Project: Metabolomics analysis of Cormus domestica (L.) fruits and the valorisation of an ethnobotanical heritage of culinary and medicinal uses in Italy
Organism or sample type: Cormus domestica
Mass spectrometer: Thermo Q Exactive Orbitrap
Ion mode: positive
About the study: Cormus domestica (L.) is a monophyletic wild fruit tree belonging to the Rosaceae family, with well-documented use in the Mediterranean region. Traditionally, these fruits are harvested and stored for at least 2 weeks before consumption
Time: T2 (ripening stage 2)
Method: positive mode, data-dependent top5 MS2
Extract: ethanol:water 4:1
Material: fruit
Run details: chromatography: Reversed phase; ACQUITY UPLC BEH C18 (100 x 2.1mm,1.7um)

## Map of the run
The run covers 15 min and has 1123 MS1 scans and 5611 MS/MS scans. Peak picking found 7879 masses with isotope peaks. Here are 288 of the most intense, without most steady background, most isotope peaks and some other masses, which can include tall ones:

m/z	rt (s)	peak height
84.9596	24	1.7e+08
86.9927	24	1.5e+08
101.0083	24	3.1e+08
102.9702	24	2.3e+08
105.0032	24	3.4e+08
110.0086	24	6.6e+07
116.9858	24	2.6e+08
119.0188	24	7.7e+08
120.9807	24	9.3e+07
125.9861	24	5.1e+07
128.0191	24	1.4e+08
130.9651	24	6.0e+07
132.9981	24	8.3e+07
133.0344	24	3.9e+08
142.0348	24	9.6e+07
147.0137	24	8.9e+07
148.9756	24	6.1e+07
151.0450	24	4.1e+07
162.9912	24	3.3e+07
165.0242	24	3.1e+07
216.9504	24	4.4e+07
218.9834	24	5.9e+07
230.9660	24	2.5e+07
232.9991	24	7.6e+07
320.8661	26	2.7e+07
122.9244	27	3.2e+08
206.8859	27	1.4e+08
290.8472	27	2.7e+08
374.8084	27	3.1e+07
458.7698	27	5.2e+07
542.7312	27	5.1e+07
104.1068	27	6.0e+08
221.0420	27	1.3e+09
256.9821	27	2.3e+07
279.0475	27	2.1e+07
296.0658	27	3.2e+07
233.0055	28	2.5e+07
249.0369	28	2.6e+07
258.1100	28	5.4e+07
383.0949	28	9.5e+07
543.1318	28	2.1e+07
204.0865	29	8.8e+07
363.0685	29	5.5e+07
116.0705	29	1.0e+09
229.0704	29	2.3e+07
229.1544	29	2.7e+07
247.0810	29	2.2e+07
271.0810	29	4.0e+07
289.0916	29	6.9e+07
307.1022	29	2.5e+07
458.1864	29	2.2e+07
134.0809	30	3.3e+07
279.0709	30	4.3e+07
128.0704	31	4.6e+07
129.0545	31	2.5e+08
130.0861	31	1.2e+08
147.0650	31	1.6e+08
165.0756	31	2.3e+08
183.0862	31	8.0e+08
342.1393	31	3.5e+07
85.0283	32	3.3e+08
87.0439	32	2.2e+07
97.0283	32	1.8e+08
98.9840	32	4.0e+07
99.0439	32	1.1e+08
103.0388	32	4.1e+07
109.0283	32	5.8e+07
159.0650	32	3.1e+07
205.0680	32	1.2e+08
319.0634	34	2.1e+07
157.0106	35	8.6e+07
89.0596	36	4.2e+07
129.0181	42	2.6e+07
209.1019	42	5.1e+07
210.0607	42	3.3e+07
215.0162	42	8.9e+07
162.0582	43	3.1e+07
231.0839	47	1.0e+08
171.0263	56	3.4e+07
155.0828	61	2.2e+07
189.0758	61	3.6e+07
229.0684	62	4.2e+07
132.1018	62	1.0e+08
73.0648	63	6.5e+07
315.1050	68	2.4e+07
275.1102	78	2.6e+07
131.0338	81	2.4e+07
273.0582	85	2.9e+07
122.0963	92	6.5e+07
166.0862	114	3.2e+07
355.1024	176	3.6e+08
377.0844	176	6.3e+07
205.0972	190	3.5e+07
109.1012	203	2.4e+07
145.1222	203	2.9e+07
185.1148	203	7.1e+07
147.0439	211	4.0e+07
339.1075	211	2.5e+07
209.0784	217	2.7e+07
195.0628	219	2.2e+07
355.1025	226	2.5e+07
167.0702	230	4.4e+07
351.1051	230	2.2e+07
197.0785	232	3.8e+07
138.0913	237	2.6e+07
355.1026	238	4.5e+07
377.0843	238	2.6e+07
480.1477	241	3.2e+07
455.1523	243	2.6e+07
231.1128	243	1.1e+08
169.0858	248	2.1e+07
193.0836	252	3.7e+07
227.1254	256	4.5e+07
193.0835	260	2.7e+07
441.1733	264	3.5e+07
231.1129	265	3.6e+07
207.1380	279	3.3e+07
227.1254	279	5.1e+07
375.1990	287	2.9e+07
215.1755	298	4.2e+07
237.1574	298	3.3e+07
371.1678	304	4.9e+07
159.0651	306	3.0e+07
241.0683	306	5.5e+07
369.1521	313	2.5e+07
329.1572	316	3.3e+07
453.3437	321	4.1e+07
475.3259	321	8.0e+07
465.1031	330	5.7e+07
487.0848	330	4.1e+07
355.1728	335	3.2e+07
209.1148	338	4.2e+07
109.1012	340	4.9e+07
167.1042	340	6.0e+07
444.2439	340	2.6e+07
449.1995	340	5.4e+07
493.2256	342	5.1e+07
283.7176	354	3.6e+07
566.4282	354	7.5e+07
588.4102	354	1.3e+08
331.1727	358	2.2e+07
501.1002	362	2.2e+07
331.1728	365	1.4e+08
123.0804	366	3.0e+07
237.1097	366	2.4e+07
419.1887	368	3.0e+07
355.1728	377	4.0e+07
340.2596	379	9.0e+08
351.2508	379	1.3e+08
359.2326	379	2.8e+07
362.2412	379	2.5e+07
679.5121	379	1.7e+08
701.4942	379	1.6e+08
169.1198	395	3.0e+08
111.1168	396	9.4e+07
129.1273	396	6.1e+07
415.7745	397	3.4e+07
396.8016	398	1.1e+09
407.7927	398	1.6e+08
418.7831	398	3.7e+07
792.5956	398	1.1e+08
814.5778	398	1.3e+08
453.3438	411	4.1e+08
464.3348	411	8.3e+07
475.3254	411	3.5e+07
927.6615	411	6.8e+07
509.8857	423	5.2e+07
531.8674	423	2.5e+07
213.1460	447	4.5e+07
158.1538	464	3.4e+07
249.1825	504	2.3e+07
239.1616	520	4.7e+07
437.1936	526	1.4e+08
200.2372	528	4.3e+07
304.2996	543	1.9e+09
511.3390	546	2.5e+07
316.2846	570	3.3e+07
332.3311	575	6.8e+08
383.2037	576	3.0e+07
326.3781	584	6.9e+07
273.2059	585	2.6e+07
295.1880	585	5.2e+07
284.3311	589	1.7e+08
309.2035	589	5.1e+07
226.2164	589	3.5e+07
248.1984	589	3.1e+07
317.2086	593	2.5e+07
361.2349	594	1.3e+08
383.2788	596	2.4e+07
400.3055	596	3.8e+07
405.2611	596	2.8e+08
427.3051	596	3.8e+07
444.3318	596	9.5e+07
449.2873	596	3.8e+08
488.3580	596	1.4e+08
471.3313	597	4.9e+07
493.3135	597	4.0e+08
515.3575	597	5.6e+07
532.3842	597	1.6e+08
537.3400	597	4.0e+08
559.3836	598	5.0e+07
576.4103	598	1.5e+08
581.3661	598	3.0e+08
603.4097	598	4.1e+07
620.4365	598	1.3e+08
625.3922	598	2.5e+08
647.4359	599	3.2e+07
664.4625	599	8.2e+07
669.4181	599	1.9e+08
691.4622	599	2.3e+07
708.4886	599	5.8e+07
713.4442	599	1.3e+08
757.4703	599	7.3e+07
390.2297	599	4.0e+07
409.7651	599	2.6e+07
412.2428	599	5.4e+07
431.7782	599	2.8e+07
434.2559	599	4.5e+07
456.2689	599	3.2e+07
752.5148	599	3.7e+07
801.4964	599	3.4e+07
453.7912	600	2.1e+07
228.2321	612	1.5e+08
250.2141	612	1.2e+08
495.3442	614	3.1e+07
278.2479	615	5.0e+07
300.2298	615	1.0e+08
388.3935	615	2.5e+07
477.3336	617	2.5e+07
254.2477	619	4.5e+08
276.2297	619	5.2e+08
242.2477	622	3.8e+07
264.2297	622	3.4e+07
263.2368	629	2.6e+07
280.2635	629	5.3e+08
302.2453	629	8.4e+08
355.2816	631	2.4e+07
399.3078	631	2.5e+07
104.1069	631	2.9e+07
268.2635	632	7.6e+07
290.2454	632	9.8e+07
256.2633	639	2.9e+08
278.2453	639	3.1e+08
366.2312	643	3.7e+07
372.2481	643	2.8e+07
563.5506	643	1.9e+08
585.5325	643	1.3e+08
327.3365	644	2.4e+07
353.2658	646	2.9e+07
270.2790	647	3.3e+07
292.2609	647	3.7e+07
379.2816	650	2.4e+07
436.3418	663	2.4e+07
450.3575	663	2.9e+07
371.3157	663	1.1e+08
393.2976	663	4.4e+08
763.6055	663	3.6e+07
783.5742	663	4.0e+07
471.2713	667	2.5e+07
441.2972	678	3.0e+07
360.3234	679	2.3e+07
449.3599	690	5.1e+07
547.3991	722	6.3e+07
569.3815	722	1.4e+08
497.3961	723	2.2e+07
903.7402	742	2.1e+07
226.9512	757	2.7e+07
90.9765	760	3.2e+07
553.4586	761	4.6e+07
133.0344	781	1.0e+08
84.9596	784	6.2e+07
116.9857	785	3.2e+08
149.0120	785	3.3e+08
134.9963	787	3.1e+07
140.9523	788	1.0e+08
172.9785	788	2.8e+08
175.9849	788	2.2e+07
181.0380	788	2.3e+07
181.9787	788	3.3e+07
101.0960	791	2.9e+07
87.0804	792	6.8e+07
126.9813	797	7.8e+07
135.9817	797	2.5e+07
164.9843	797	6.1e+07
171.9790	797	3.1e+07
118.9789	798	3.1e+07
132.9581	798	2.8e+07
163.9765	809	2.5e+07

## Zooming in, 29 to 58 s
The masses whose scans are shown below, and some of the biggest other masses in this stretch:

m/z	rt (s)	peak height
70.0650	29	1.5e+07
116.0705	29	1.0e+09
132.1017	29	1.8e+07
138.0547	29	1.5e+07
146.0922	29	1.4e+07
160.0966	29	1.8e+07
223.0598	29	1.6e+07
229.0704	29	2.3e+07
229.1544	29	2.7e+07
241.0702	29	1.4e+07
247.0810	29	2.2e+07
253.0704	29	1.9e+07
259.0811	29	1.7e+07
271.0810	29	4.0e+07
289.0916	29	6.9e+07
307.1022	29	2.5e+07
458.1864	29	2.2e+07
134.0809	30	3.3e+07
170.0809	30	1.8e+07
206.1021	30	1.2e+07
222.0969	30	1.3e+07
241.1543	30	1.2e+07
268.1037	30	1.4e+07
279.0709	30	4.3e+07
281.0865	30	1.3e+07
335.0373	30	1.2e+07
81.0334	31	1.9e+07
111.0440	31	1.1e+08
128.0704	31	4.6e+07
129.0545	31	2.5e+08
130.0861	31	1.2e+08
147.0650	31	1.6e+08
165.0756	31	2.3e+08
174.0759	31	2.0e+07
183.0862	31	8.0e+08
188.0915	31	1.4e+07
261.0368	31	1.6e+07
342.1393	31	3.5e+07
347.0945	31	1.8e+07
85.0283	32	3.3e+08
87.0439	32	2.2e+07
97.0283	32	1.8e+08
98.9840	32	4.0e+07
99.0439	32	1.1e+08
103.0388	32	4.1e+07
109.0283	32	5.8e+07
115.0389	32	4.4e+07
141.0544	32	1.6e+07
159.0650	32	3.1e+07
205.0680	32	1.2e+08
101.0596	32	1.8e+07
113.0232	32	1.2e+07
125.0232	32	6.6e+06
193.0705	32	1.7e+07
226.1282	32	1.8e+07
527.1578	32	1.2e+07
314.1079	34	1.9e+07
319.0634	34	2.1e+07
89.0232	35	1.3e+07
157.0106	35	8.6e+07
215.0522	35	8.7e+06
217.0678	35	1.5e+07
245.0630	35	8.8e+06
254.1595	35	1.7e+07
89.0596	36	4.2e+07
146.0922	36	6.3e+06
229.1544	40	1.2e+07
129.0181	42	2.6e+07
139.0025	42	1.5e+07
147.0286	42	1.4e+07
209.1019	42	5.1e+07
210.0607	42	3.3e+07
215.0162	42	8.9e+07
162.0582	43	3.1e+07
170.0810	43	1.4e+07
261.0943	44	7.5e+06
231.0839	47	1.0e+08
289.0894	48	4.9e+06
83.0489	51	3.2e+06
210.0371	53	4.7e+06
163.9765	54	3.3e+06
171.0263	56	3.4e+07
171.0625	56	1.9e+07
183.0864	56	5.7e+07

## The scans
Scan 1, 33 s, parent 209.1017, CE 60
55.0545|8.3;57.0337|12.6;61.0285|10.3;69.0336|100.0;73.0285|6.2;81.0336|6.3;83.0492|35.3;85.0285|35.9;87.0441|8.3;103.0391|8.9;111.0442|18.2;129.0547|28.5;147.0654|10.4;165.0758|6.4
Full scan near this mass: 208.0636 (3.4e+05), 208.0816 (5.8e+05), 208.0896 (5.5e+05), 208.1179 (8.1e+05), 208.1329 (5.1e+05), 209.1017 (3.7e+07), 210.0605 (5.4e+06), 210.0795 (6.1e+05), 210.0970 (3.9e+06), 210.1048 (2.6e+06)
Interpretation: Ion C8H17O6+, likely [M+H]+ of C8H16O6; structure open.
Peak formulas, by exact mass:
m/z 165.0758 C6H13O5+
m/z 147.0654 C6H11O4+
m/z 129.0547 C6H9O3+
m/z 111.0442 C6H7O2+
m/z 103.0391 C4H7O3+
m/z 87.0441 C4H7O2+
m/z 85.0285 C4H5O2+
m/z 83.0492 C5H7O+
m/z 81.0336 C5H5O+
m/z 73.0285 C3H5O2+
m/z 69.0336 C4H5O+
m/z 61.0285 C2H5O2+
m/z 57.0337 C3H5O+
m/z 55.0545 C4H7+
Possible structures (probability):
6-ethenoxyhexane-1,2,3,4,5-pentol, C=COCC(O)C(O)C(O)C(O)CO as [M+H]+ (42%)
6-(1-hydroxyethoxy)hexane-1,2,3,4,5-pentol, CC(O)OCC(O)C(O)C(O)C(O)CO as [M+H-H2O]+ (9%)
CC1OCC(O)C(C(O)C(O)CO)O1 as [M+H]+ (8%)
none of these (41%)

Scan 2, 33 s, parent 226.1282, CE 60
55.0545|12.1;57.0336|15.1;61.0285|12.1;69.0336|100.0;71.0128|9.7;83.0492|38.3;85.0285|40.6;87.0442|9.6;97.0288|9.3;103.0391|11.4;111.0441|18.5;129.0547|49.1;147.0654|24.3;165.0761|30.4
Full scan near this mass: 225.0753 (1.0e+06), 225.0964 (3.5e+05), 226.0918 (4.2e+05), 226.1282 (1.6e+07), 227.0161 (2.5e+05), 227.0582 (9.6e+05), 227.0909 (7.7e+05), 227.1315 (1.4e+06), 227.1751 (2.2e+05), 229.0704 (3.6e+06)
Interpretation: Ion formula C8H20NO6+; adduct and structure open.
Peak formulas, by exact mass:
m/z 165.0761 C6H13O5+
m/z 147.0654 C6H11O4+
m/z 129.0547 C6H9O3+
m/z 111.0441 C6H7O2+
m/z 103.0391 C4H7O3+
m/z 97.0288 C5H5O2+
m/z 87.0442 C4H7O2+
m/z 85.0285 C4H5O2+
m/z 83.0492 C5H7O+
m/z 71.0128 C3H3O2+
m/z 69.0336 C4H5O+
m/z 61.0285 C2H5O2+
m/z 57.0336 C3H5O+
m/z 55.0545 C4H7+

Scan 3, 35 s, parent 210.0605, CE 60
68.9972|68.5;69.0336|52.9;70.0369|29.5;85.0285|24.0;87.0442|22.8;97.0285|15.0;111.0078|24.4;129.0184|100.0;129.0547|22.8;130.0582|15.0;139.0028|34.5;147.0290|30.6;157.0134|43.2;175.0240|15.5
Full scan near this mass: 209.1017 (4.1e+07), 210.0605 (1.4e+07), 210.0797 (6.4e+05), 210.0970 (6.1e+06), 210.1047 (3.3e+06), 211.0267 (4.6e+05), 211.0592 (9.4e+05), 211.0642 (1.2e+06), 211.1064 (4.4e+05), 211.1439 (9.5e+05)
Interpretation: [M+NH4]+ of C6H8O7; best candidate, uncertain: Citric acid, O=C(O)CC(O)(CC(=O)O)C(=O)O.
Peak formulas, by exact mass:
m/z 175.0240 C6H7O6+
m/z 157.0134 C6H5O5+
m/z 147.0290 C5H7O5+
m/z 129.0184 C5H5O4+
m/z 111.0078 C5H3O3+
m/z 97.0285 C5H5O2+
m/z 87.0442 C4H7O2+
m/z 85.0285 C4H5O2+
m/z 69.0336 C4H5O+
m/z 68.9972 C3HO2+
Possible structures for C6H8O7 [M+NH4]+ (probability):
Citric acid, O=C(O)CC(O)(CC(=O)O)C(=O)O (54%)
2-(dioxiran-3-ylmethyl)-2-hydroxybutanedioic acid, O=C(O)CC(O)(CC1OO1)C(=O)O (8%)
2-[(3R)-3,5,5-trihydroxy-2-oxooxolan-3-yl]acetic acid, O=C(O)CC1(O)CC(O)(O)OC1=O (7%)
none of these (31%)

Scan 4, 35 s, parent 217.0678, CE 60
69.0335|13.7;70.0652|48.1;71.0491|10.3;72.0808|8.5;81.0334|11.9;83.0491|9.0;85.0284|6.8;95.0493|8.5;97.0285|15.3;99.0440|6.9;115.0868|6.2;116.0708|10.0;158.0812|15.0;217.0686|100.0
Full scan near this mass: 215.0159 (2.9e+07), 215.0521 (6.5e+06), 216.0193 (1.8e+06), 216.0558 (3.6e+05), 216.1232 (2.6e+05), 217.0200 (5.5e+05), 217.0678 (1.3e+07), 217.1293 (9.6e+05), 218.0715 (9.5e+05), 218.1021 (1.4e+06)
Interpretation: Low-mass fragments fit 81.0334 C5H5O+, 71.0491 C4H7O+, 70.0652 C4H8N+. Often a marker: 70.0652 (proline immonium); isomers are possible. No formula scored well. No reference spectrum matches.

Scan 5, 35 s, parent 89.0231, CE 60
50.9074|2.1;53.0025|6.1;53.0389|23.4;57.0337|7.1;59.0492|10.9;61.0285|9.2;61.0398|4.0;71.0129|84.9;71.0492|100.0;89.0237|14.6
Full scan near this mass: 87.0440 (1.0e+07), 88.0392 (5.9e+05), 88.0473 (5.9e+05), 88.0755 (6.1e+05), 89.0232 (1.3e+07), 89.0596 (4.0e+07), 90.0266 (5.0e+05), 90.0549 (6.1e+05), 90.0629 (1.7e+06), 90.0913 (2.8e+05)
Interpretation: Ion C3H5O3+, likely [M+H]+ of C3H4O3; structure open. The spectrum may be mixed.

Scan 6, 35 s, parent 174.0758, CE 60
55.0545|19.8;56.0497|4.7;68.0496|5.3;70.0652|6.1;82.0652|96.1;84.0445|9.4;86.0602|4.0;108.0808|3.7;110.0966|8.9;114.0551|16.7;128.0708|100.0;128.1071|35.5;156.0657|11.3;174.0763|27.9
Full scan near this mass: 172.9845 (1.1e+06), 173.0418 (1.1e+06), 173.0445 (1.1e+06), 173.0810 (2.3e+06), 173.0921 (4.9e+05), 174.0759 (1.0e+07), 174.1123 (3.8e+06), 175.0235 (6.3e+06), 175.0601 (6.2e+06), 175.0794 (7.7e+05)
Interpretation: Ion C7H12NO4+, likely [M+H]+ of C7H11NO4; structure open.
Peak formulas, by exact mass:
m/z 174.0763 C7H12NO4+ precursor
m/z 156.0657 C7H10NO3+
m/z 128.0708 C6H10NO2+
m/z 114.0551 C5H8NO2+
m/z 86.0602 C4H8NO+
m/z 84.0445 C4H6NO+
m/z 82.0652 C5H8N+
m/z 70.0652 C4H8N+
m/z 68.0496 C4H6N+
m/z 56.0497 C3H6N+
m/z 55.0545 C4H7+

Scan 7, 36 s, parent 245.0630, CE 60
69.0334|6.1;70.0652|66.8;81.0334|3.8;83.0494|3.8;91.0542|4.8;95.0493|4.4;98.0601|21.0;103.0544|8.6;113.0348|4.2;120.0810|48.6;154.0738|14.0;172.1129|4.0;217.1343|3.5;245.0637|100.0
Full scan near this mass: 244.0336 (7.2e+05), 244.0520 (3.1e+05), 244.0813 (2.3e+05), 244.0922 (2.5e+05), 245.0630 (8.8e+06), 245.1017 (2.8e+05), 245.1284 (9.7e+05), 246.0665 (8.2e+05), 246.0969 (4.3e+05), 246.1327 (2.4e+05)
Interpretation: Low-mass fragments fit 113.0348 C4H5N2O2+, 103.0544 C8H7+, 98.0601 C5H8NO+, 95.0493 C6H7O+, 91.0542 C7H7+, 83.0494 C5H7O+, 81.0334 C5H5O+, 70.0652 C4H8N+, 69.0334 C4H5O+. Often a marker: 70.0652 (proline immonium); isomers are possible. No formula scored well. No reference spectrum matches.

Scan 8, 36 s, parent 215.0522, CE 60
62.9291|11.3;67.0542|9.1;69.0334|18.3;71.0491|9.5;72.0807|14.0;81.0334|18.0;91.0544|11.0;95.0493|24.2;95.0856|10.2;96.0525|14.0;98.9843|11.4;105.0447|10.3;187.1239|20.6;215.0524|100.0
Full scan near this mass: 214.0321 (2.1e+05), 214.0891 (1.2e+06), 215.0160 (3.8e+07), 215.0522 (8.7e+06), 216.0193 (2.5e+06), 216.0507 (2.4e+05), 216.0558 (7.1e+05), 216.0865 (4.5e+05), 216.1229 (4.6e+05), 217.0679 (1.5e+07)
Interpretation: Ion C7H12NaO6+, likely [M+Na]+ of C7H12O6; structure open. Another ion of the same compound would help confirm this. The spectrum may be mixed.
Peak formulas, by exact mass:
m/z 215.0524 C7H12NaO6+ precursor
m/z 95.0493 C6H7O+
m/z 81.0334 C5H5O+
m/z 71.0491 C4H7O+
m/z 69.0334 C4H5O+
m/z 67.0542 C5H7+

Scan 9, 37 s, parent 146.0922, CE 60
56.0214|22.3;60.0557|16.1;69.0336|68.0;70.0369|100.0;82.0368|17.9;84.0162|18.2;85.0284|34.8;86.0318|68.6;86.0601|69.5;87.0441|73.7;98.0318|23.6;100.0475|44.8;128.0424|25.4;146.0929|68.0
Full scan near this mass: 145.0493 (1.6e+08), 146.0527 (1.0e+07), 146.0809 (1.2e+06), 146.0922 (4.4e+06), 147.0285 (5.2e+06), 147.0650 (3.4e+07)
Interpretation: Tentative composition C5H12N3O2+. The spectrum may be mixed.

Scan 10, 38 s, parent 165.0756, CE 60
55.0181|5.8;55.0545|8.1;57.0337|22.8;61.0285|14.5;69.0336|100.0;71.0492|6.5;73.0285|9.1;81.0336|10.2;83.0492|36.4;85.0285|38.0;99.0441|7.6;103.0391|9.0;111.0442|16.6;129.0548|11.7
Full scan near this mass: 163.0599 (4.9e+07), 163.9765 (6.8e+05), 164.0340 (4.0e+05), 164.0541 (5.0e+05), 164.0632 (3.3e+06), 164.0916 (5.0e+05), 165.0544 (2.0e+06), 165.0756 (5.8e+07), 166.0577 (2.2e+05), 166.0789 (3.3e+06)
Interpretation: Ion formula C6H13O5+; adduct and structure open. Class: Organooxygen compounds.
Peak formulas, by exact mass:
m/z 129.0548 C6H9O3+
m/z 111.0442 C6H7O2+
m/z 103.0391 C4H7O3+
m/z 99.0441 C5H7O2+
m/z 85.0285 C4H5O2+
m/z 83.0492 C5H7O+
m/z 81.0336 C5H5O+
m/z 73.0285 C3H5O2+
m/z 71.0492 C4H7O+
m/z 69.0336 C4H5O+
m/z 61.0285 C2H5O2+
m/z 57.0337 C3H5O+
m/z 55.0545 C4H7+
m/z 55.0181 C3H3O+

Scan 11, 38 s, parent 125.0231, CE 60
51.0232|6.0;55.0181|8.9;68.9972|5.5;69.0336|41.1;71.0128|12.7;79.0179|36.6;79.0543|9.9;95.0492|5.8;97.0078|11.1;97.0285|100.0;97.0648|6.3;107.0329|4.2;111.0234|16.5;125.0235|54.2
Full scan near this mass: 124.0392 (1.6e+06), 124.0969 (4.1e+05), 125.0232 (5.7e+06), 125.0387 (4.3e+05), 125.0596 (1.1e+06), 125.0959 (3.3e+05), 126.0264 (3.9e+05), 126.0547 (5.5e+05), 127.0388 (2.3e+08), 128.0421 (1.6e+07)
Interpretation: Tentative composition C6H5O3+.
Peak formulas, by exact mass:
m/z 125.0235 C6H5O3+ precursor
m/z 97.0285 C5H5O2+
m/z 79.0179 C5H3O+
m/z 71.0128 C3H3O2+
m/z 69.0336 C4H5O+
m/z 68.9972 C3HO2+
m/z 55.0181 C3H3O+
m/z 51.0232 C4H3+
Possible structures for C6H4O3 [M+H]+ (probability):
4-oxopyran-3-carbaldehyde, O=Cc1coccc1=O (13%)
O=C1C=CC(O)=CC1=O (in silico) (6%)
none of these (81%)

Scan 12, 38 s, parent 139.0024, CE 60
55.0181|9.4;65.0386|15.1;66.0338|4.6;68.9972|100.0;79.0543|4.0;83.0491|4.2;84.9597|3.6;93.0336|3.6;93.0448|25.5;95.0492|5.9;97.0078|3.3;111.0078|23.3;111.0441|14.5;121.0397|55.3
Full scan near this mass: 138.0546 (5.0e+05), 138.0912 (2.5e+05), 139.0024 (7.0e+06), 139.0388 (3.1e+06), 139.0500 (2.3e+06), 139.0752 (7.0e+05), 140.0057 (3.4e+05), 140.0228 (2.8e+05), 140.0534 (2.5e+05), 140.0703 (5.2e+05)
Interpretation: Tentative composition C6H3O4+.
Peak formulas, by exact mass:
m/z 111.0078 C5H3O3+
m/z 68.9972 C3HO2+
m/z 55.0181 C3H3O+

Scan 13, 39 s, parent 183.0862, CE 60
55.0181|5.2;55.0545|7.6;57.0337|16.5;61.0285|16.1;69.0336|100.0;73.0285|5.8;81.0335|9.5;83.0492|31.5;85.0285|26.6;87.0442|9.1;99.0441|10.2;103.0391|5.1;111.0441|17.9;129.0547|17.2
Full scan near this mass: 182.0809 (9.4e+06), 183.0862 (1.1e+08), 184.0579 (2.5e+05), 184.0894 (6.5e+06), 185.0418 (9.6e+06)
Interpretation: Formula C6H14O6, ion [M+H]+. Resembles Mannitol (OCC(O)C(O)C(O)C(O)CO) but not peak for peak; possibly an isomer. A positional isomer or stereoisomer could give the same spectrum.
Peak formulas, by exact mass:
m/z 129.0547 C6H9O3+
m/z 111.0441 C6H7O2+
m/z 103.0391 C4H7O3+
m/z 99.0441 C5H7O2+
m/z 87.0442 C4H7O2+
m/z 85.0285 C4H5O2+
m/z 83.0492 C5H7O+
m/z 81.0335 C5H5O+
m/z 73.0285 C3H5O2+
m/z 69.0336 C4H5O+
m/z 61.0285 C2H5O2+
m/z 57.0337 C3H5O+
m/z 55.0545 C4H7+
m/z 55.0181 C3H3O+

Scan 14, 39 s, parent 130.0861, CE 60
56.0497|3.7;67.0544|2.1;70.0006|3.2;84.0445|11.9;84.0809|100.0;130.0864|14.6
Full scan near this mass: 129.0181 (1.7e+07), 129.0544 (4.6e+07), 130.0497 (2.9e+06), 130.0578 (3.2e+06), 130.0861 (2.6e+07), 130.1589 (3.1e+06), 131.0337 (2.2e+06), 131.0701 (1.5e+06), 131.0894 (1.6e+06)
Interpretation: [M+H]+, C6H11NO2, O=C(O)C1CCCCN1, Pipecolic acid [level 2] The isomer cycloleucine (NC1(C(=O)O)CCCC1) fits about as well.
Peak formulas, by exact mass:
m/z 130.0864 C6H12NO2+ precursor
m/z 84.0809 C5H10N+
m/z 84.0445 C4H6NO+
m/z 56.0497 C3H6N+

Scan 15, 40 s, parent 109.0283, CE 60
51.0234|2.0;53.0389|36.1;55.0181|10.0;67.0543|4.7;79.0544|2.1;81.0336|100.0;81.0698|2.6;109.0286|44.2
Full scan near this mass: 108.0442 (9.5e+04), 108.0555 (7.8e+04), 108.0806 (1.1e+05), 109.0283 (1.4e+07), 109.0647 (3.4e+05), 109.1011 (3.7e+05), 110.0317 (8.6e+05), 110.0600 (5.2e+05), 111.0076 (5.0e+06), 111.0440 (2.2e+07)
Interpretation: Ion formula C6H5O2+; adduct and structure open.
Peak formulas, by exact mass:
m/z 109.0286 C6H5O2+ precursor
m/z 81.0336 C5H5O+
m/z 55.0181 C3H3O+
m/z 53.0389 C4H5+

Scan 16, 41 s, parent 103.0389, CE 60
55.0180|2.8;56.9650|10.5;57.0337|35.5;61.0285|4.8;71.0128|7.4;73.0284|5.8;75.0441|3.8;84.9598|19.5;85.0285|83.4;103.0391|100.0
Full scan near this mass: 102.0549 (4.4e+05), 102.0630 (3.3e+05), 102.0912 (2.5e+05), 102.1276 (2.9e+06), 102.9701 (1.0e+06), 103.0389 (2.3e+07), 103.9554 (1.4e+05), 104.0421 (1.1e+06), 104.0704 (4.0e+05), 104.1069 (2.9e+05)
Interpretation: Ion C4H7O3+, likely [M+H]+ of C4H6O3; structure open.
Peak formulas, by exact mass:
m/z 103.0391 C4H7O3+ precursor
m/z 85.0285 C4H5O2+
m/z 75.0441 C3H7O2+
m/z 73.0284 C3H5O2+
m/z 71.0128 C3H3O2+
m/z 61.0285 C2H5O2+
m/z 57.0337 C3H5O+
Possible structures for C4H6O3 [M+H]+ (probability):
Acetoacetic acid, CC(=O)CC(=O)O (9%)
O=C1CC(O)CO1 (6%)
3,4-dihydroxybut-3-en-2-one, CC(=O)C(O)=CO (5%)
none of these (80%)

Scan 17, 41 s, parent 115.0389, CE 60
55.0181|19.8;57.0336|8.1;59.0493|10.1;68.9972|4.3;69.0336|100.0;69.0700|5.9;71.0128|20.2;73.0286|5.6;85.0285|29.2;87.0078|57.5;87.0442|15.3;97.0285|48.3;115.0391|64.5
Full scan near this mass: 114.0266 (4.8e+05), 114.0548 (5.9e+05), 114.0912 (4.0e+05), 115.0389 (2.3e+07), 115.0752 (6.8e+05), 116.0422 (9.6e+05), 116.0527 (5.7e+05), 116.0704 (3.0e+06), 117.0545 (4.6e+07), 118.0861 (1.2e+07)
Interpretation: Ion C5H7O3+, likely [M+H]+ of C5H6O3; structure open.
Peak formulas, by exact mass:
m/z 115.0391 C5H7O3+ precursor
m/z 97.0285 C5H5O2+
m/z 87.0442 C4H7O2+
m/z 87.0078 C3H3O3+
m/z 85.0285 C4H5O2+
m/z 73.0286 C3H5O2+
m/z 71.0128 C3H3O2+
m/z 69.0336 C4H5O+
m/z 68.9972 C3HO2+
m/z 59.0493 C3H7O+
m/z 57.0336 C3H5O+
m/z 55.0181 C3H3O+
Possible structures for C5H6O3 [M+H]+ (probability):
CC1=C(O)C(=O)CO1 (20%)
3,4-dihydrodioxepin-5-one, O=C1C=COOCC1 (10%)
2H-pyran-4,5-diol, OC1=CCOC=C1O (5%)
2,7-dioxabicyclo[4.1.0]heptan-5-one, O=C1CCOC2OC12 (5%)
none of these (60%)

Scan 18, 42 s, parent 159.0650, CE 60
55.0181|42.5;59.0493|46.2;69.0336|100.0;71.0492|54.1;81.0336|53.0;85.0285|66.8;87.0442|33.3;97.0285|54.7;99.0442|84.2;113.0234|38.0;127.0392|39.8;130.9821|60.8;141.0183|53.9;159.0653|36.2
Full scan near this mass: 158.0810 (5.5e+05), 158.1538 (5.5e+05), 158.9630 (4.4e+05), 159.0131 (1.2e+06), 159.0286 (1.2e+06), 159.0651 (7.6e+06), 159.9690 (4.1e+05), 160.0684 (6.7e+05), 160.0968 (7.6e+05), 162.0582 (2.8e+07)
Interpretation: Ion formula C7H11O4+; adduct and structure open.
Peak formulas, by exact mass:
m/z 159.0653 C7H11O4+ precursor
m/z 127.0392 C6H7O3+
m/z 113.0234 C5H5O3+
m/z 99.0442 C5H7O2+
m/z 97.0285 C5H5O2+
m/z 87.0442 C4H7O2+
m/z 85.0285 C4H5O2+
m/z 81.0336 C5H5O+
m/z 71.0492 C4H7O+
m/z 69.0336 C4H5O+
m/z 59.0493 C3H7O+
m/z 55.0181 C3H3O+

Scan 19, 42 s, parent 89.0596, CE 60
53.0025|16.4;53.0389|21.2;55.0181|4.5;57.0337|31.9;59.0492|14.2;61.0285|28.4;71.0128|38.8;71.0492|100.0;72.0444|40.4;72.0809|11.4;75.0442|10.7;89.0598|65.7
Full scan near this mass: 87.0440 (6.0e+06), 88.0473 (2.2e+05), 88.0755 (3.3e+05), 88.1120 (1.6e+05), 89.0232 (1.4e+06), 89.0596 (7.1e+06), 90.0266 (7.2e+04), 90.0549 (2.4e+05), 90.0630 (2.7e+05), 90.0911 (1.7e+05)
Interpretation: Ion C4H9O2+, likely [M+H]+ of C4H8O2; structure open.
Peak formulas, by exact mass:
m/z 89.0598 C4H9O2+ precursor
m/z 75.0442 C3H7O2+
m/z 71.0492 C4H7O+
m/z 61.0285 C2H5O2+
m/z 59.0492 C3H7O+
m/z 57.0337 C3H5O+
m/z 55.0181 C3H3O+
m/z 53.0389 C4H5+
Possible structures for C4H8O2 [M+H]+ (probability):
isobutanoate, CC(C)C(=O)O (35%)
2-hydroxy-2-methylpropanal, CC(C)(O)C=O (6%)
1-Hydroxybutan-2-one, CCC(=O)CO (5%)
but-2-ene-1,4-diol, OCC=CCO (4%)
1,4-Dioxane, C1COCCO1 (3%)
none of these (47%)

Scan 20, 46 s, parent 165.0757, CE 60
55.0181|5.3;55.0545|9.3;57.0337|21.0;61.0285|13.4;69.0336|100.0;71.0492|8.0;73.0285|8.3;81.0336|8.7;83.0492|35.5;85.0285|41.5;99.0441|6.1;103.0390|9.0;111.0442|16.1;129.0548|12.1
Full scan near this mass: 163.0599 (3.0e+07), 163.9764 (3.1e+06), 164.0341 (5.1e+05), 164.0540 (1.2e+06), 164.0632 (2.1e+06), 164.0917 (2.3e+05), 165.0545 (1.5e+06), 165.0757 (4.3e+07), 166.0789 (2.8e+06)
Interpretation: Appears at about the same time as scan 13, and together they fit one molecule, C6H14O6, as [M+H]+ there and [M+H-H2O]+ here. That would make the ion C6H13O5+.
Peak formulas, by exact mass:
m/z 129.0548 C6H9O3+
m/z 111.0442 C6H7O2+
m/z 103.0390 C4H7O3+
m/z 99.0441 C5H7O2+
m/z 85.0285 C4H5O2+
m/z 83.0492 C5H7O+
m/z 81.0336 C5H5O+
m/z 73.0285 C3H5O2+
m/z 71.0492 C4H7O+
m/z 69.0336 C4H5O+
m/z 61.0285 C2H5O2+
m/z 57.0337 C3H5O+
m/z 55.0545 C4H7+
m/z 55.0181 C3H3O+

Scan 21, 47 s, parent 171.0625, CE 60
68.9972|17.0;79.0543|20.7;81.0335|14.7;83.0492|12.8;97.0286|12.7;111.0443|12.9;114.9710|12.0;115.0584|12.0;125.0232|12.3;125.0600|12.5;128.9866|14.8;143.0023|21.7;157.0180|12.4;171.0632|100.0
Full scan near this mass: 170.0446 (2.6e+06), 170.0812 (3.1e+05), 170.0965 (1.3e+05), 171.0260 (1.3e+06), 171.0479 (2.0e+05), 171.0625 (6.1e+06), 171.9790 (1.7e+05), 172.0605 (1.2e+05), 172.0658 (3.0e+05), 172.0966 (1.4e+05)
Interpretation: Ion formula C6H12NaO4+; adduct and structure open. Another ion of the same compound would help confirm this.

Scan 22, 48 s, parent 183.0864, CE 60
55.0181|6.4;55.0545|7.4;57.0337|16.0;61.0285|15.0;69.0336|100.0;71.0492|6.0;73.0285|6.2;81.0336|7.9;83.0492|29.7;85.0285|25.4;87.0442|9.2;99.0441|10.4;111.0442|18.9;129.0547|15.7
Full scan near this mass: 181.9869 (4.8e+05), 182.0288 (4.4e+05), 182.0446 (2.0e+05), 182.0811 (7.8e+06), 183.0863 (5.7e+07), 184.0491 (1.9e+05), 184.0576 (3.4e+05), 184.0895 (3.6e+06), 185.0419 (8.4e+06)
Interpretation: Level 3: C6H14O6 | [M+H]+ | Mannitol or isomer | OCC(O)C(O)C(O)C(O)CO.
Peak formulas, by exact mass:
m/z 129.0547 C6H9O3+
m/z 111.0442 C6H7O2+
m/z 99.0441 C5H7O2+
m/z 87.0442 C4H7O2+
m/z 85.0285 C4H5O2+
m/z 83.0492 C5H7O+
m/z 81.0336 C5H5O+
m/z 73.0285 C3H5O2+
m/z 71.0492 C4H7O+
m/z 69.0336 C4H5O+
m/z 61.0285 C2H5O2+
m/z 57.0337 C3H5O+
m/z 55.0545 C4H7+
m/z 55.0181 C3H3O+

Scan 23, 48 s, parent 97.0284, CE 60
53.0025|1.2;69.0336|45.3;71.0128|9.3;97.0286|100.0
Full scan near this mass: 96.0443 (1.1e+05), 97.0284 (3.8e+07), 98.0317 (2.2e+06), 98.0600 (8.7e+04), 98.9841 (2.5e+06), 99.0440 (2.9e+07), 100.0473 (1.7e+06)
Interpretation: Appears at about the same time as scan 17, and together they fit one molecule, C5H6O3, as [M+H]+ there and [M+H-H2O]+ here. So this ion is probably C5H5O2+.
Peak formulas, by exact mass:
m/z 97.0286 C5H5O2+ precursor
m/z 71.0128 C3H3O2+
m/z 69.0336 C4H5O+
Possible structures for C5H4O2 [M+H]+ (probability):
4-Pyrone, O=c1ccocc1 (12%)
2,5-dioxabicyclo[4.1.0]hepta-1(6),3-diene, C1=COC2=C(C2)O1 (5%)
none of these (83%)

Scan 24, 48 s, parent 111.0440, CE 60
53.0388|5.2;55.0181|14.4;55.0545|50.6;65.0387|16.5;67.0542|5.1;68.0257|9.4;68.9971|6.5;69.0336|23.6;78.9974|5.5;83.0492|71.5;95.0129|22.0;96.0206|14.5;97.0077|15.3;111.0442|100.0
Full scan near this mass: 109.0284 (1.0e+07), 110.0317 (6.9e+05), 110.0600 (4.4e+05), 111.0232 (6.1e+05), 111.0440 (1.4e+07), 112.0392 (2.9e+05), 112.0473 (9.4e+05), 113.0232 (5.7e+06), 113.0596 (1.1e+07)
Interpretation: Appears at about the same time as scan 13, which has this ion among its fragments, so it may be a piece formed before the scan. Going by this scan only: Ion formula C6H7O2+; adduct and structure open.
Peak formulas, by exact mass:
m/z 111.0442 C6H7O2+ precursor
m/z 96.0206 C5H4O2+•
m/z 95.0129 C5H3O2+
m/z 83.0492 C5H7O+
m/z 69.0336 C4H5O+
m/z 68.9971 C3HO2+
m/z 67.0542 C5H7+
m/z 65.0387 C5H5+
m/z 55.0545 C4H7+
m/z 55.0181 C3H3O+
m/z 53.0388 C4H5+

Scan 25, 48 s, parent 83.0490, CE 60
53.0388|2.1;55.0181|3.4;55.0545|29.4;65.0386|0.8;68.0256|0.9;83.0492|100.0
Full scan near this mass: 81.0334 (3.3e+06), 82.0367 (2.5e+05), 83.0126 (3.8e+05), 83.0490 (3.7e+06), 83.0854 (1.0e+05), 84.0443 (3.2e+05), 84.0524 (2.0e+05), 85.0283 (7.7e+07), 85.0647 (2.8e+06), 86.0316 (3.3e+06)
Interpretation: Ion formula C5H7O+; adduct and structure open.
Peak formulas, by exact mass:
m/z 83.0492 C5H7O+ precursor
m/z 55.0545 C4H7+
m/z 55.0181 C3H3O+
m/z 53.0388 C4H5+

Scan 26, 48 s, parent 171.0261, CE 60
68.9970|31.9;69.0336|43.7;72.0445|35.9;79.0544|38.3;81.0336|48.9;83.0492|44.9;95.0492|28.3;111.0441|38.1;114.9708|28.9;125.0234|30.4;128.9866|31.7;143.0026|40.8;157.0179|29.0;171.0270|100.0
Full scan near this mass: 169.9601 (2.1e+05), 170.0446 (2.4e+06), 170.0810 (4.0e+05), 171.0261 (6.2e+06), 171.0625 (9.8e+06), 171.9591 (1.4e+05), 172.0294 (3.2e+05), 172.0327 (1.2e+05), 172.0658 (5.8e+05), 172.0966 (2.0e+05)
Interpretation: Ion C5H8NaO5+, likely [M+Na]+ of C5H8O5; structure open. The spectrum may be mixed.

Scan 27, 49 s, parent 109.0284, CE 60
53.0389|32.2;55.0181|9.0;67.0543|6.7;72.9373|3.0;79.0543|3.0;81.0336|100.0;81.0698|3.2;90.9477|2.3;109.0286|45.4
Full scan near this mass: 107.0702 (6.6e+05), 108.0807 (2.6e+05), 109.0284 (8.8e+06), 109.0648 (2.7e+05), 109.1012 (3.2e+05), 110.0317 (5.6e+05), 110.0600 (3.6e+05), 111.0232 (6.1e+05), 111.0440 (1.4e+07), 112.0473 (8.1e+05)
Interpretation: Ion formula C6H5O2+; adduct and structure open.
Peak formulas, by exact mass:
m/z 109.0286 C6H5O2+ precursor
m/z 81.0336 C5H5O+
m/z 55.0181 C3H3O+
m/z 53.0389 C4H5+

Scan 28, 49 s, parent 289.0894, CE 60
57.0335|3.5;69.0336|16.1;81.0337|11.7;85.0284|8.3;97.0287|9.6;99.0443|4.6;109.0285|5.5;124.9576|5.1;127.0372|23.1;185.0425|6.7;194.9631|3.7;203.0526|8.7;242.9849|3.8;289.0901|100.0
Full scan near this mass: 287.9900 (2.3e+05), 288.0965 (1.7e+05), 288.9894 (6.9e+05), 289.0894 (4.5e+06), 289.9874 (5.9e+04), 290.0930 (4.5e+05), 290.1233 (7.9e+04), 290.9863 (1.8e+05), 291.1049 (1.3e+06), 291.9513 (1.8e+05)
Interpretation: Ion C10H18NaO8+, likely [M+Na]+ of C10H18O8; structure open.
Peak formulas, by exact mass:
m/z 289.0901 C10H18NaO8+ precursor
m/z 203.0526 C6H12NaO6+
m/z 185.0425 C6H10NaO5+
m/z 127.0372 C4H8NaO3+
m/z 109.0285 C6H5O2+
m/z 99.0443 C5H7O2+
m/z 97.0287 C5H5O2+
m/z 85.0284 C4H5O2+
m/z 81.0337 C5H5O+
m/z 69.0336 C4H5O+
m/z 57.0335 C3H5O+

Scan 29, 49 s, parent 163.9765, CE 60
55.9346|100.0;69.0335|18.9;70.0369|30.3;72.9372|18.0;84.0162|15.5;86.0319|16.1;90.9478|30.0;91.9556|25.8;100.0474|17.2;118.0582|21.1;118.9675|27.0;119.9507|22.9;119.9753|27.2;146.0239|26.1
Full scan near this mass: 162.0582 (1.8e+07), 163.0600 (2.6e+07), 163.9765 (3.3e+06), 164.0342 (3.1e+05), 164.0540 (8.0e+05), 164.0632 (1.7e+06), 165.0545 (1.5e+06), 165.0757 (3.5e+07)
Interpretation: Probably not a sample metabolite as such: iron adduct ion, FeC3H8O4+. The spectrum may be mixed.

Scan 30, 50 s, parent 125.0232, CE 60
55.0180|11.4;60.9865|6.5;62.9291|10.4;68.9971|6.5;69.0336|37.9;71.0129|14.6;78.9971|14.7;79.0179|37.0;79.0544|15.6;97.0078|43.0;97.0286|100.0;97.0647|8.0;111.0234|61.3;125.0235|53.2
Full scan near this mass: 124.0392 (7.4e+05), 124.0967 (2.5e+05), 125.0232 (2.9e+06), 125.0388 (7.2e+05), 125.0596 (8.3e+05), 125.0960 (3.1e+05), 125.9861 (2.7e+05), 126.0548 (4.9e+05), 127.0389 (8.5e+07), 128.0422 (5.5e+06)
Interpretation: Tentative composition C6H5O3+.
Peak formulas, by exact mass:
m/z 125.0235 C6H5O3+ precursor
m/z 97.0286 C5H5O2+
m/z 79.0179 C5H3O+
m/z 71.0129 C3H3O2+
m/z 69.0336 C4H5O+
m/z 68.9971 C3HO2+
m/z 55.0180 C3H3O+
Possible structures for C6H4O3 [M+H]+ (probability):
4-oxopyran-3-carbaldehyde, O=Cc1coccc1=O (13%)
O=C1C=CC(O)=CC1=O (in silico) (6%)
none of these (81%)

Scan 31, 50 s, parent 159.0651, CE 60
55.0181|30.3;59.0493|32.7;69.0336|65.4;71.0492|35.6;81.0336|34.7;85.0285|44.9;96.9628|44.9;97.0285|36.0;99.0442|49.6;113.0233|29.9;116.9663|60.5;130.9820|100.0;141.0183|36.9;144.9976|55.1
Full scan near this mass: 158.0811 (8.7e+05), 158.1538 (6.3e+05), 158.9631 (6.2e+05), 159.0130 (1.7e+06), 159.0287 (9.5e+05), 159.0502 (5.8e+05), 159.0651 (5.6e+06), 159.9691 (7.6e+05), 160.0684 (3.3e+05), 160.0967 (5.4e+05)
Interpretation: Tentative composition C7H11O4+. May be an in-source fragment.
Peak formulas, by exact mass:
m/z 113.0233 C5H5O3+
m/z 99.0442 C5H7O2+
m/z 97.0285 C5H5O2+
m/z 85.0285 C4H5O2+
m/z 81.0336 C5H5O+
m/z 71.0492 C4H7O+
m/z 69.0336 C4H5O+
m/z 59.0493 C3H7O+
m/z 55.0181 C3H3O+

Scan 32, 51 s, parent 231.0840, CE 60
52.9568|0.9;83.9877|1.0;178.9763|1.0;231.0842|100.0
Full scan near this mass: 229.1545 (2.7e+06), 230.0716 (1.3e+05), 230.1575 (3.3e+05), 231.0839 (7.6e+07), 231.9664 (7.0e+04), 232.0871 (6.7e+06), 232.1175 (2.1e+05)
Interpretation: This mass peaks at the same time as that of scan 1, and the two masses fit one molecule, C8H16O6, as [M+H]+ there and [M+Na]+ here. So this ion is probably C8H16NaO6+.

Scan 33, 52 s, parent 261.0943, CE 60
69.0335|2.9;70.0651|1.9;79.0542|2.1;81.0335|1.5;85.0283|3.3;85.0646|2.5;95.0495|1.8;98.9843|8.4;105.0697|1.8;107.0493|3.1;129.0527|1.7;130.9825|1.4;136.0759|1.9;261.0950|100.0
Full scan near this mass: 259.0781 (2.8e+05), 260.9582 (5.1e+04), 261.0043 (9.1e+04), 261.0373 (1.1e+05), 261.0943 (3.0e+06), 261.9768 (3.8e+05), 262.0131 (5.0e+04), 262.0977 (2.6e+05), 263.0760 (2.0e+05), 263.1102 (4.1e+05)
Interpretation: Precursor loses C5H8O4 to 129.0527. Low-mass fragments fit 136.0759 C8H10NO+, 107.0493 C7H7O+, 105.0697 C8H9+, 95.0495 C6H7O+, 85.0646 C5H9O+, 85.0283 C4H5O2+, 81.0335 C5H5O+, 79.0542 C6H7+, 70.0651 C4H8N+, 69.0335 C4H5O+. Often a marker: 136.0759 (tyrosine immonium), 70.0651 (proline immonium); isomers are possible. No formula scored well. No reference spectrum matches.

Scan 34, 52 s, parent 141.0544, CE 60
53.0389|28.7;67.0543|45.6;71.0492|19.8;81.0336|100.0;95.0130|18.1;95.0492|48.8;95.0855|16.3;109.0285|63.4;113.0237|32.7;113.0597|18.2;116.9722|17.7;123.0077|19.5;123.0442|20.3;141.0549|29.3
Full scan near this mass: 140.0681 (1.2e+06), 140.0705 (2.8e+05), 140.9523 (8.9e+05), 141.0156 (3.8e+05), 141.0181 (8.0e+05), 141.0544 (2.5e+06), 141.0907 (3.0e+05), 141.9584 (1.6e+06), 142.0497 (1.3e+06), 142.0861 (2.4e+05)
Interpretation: Ion C7H9O3+, likely [M+H]+ of C7H8O3; structure open. The spectrum may be mixed.
Peak formulas, by exact mass:
m/z 141.0549 C7H9O3+ precursor
m/z 123.0442 C7H7O2+
m/z 113.0597 C6H9O2+
m/z 113.0237 C5H5O3+
m/z 109.0285 C6H5O2+
m/z 95.0492 C6H7O+
m/z 95.0130 C5H3O2+
m/z 81.0336 C5H5O+
m/z 71.0492 C4H7O+
m/z 67.0543 C5H7+
m/z 53.0389 C4H5+

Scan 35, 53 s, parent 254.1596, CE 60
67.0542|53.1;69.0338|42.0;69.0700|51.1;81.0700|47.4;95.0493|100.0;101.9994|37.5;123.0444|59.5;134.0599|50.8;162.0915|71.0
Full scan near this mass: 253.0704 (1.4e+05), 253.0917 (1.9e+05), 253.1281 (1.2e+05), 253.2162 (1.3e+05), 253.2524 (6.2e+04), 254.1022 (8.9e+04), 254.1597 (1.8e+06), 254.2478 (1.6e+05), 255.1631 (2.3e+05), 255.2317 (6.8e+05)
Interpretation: Tentative composition C10H24NO6+. This scan alone may not settle the call.
Peak formulas, by exact mass:
m/z 134.0599 C8H8NO+
m/z 123.0444 C7H7O2+
m/z 95.0493 C6H7O+
m/z 81.0700 C6H9+
m/z 69.0700 C5H9+
m/z 69.0338 C4H5O+
m/z 67.0542 C5H7+

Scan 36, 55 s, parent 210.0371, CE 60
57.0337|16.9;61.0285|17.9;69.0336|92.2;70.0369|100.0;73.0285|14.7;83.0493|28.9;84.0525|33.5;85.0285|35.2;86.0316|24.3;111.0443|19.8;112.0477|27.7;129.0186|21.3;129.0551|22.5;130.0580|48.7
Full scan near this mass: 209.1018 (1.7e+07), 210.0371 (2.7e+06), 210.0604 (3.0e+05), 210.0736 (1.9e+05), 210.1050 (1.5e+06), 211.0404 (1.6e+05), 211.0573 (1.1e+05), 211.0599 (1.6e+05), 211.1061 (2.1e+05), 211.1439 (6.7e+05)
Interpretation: Ion formula C7H9NNaO5+; adduct and structure open. Class: Carboxylic acids and derivatives. Another ion of the same compound would help confirm this.
Peak formulas, by exact mass:
m/z 129.0551 C6H9O3+
m/z 129.0186 C5H5O4+
m/z 111.0443 C6H7O2+
m/z 85.0285 C4H5O2+
m/z 83.0493 C5H7O+
m/z 73.0285 C3H5O2+
m/z 69.0336 C4H5O+
m/z 61.0285 C2H5O2+
m/z 57.0337 C3H5O+

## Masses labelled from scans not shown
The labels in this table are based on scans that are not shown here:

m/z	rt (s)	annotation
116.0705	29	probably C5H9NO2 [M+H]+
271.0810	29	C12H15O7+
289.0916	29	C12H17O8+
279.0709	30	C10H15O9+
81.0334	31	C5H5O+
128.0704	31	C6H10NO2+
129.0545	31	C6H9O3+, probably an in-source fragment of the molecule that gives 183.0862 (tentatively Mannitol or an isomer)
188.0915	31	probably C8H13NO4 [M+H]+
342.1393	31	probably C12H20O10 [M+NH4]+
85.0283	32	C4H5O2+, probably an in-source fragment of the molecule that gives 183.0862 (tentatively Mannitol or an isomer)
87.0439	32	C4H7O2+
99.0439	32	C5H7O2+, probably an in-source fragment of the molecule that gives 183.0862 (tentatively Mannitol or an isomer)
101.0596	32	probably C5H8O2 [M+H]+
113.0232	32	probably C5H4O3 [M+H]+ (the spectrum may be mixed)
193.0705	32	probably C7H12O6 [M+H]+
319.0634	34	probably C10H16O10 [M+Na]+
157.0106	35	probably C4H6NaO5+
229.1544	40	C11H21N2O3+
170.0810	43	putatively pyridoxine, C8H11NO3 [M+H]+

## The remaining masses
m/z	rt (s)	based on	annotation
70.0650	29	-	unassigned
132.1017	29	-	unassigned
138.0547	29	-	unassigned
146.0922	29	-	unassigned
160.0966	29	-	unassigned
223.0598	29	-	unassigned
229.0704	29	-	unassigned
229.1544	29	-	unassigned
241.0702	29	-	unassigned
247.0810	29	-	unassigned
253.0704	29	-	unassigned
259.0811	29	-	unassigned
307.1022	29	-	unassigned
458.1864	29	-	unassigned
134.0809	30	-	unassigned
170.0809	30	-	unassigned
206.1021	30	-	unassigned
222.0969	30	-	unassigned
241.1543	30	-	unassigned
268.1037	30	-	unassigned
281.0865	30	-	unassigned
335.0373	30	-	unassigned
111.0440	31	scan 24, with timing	C6H7O2+, probably an in-source fragment of the molecule that gives 183.0862 (tentatively Mannitol or an isomer)
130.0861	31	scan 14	putatively Pipecolic acid or an isomer, C6H11NO2 [M+H]+
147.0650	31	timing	probably [M+H-2H2O]+ of the molecule that gives 183.0862 (tentatively Mannitol or an isomer)
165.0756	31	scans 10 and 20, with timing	probably [M+H-H2O]+ of the molecule that gives 183.0862 (tentatively Mannitol or an isomer)
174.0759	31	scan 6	probably C7H11NO4 [M+H]+
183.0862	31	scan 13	tentatively Mannitol or an isomer, C6H14O6 [M+H]+
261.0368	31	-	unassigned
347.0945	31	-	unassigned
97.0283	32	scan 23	probably C5H4O2 [M+H]+
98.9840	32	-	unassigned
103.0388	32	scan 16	probably C4H6O3 [M+H]+
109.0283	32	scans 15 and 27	C6H5O2+
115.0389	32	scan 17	probably C5H6O3 [M+H]+
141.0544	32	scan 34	probably C7H8O3 [M+H]+ (the spectrum may be mixed)
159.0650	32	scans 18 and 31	C7H11O4+
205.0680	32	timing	probably [M+Na]+ of the molecule that gives 183.0862 (tentatively Mannitol or an isomer)
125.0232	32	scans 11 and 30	tentatively C6H5O3+
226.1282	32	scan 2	C8H20NO6+
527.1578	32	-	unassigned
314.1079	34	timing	probably [M+NH4]+ of the molecule that gives 319.0634 (C10H16O10)
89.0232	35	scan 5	probably C3H4O3 [M+H]+ (the spectrum may be mixed)
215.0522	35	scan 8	probably C7H12O6 [M+Na]+ (the spectrum may be mixed)
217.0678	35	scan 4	unassigned
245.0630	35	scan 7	unassigned
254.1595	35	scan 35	tentatively C10H24NO6+
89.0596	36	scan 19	probably C4H8O2 [M+H]+
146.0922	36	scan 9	tentatively C5H12N3O2+ (the spectrum may be mixed)
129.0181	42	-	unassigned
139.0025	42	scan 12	tentatively C6H3O4+
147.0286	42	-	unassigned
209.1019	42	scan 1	probably C8H16O6 [M+H]+
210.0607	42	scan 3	tentatively Citric acid, C6H8O7 [M+NH4]+
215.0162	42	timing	probably [M+Na]+ of the molecule that gives 210.0607 (tentatively Citric acid)
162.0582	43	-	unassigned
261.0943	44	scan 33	unassigned
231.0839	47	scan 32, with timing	probably [M+Na]+ of the molecule that gives 209.1019 (C8H16O6)
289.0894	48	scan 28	probably C10H18O8 [M+Na]+
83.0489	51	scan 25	C5H7O+
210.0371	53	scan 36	probably C7H9NNaO5+
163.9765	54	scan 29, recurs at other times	probably an iron adduct ion (perhaps background, or a peak's tail)
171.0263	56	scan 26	probably C5H8O5 [M+Na]+ (the spectrum may be mixed)
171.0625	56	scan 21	probably C6H12NaO4+
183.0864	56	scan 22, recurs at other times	tentatively Mannitol or an isomer, C6H14O6 [M+H]+ (perhaps background, or a peak's tail)

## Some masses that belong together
- At 31 s, 8 masses probably come from one molecule, tentatively Mannitol or an isomer (C6H14O6): 183.0862 [M+H]+, 205.0680 [M+Na]+, 165.0756 [M+H-H2O]+, 147.0650 [M+H-2H2O]+, 85.0283 fragment, 99.0439 fragment, 111.0440 fragment and 129.0545 fragment.
- At 34 s, 2 masses probably come from one molecule, C10H16O10: 319.0634 [M+Na]+ and 314.1079 [M+NH4]+.
- At 42 s, 2 masses probably come from one molecule, tentatively Citric acid (C6H8O7): 210.0607 [M+NH4]+ and 215.0162 [M+Na]+.
- At 42 s, 2 masses probably come from one molecule, C8H16O6: 209.1019 [M+H]+ and 231.0839 [M+Na]+.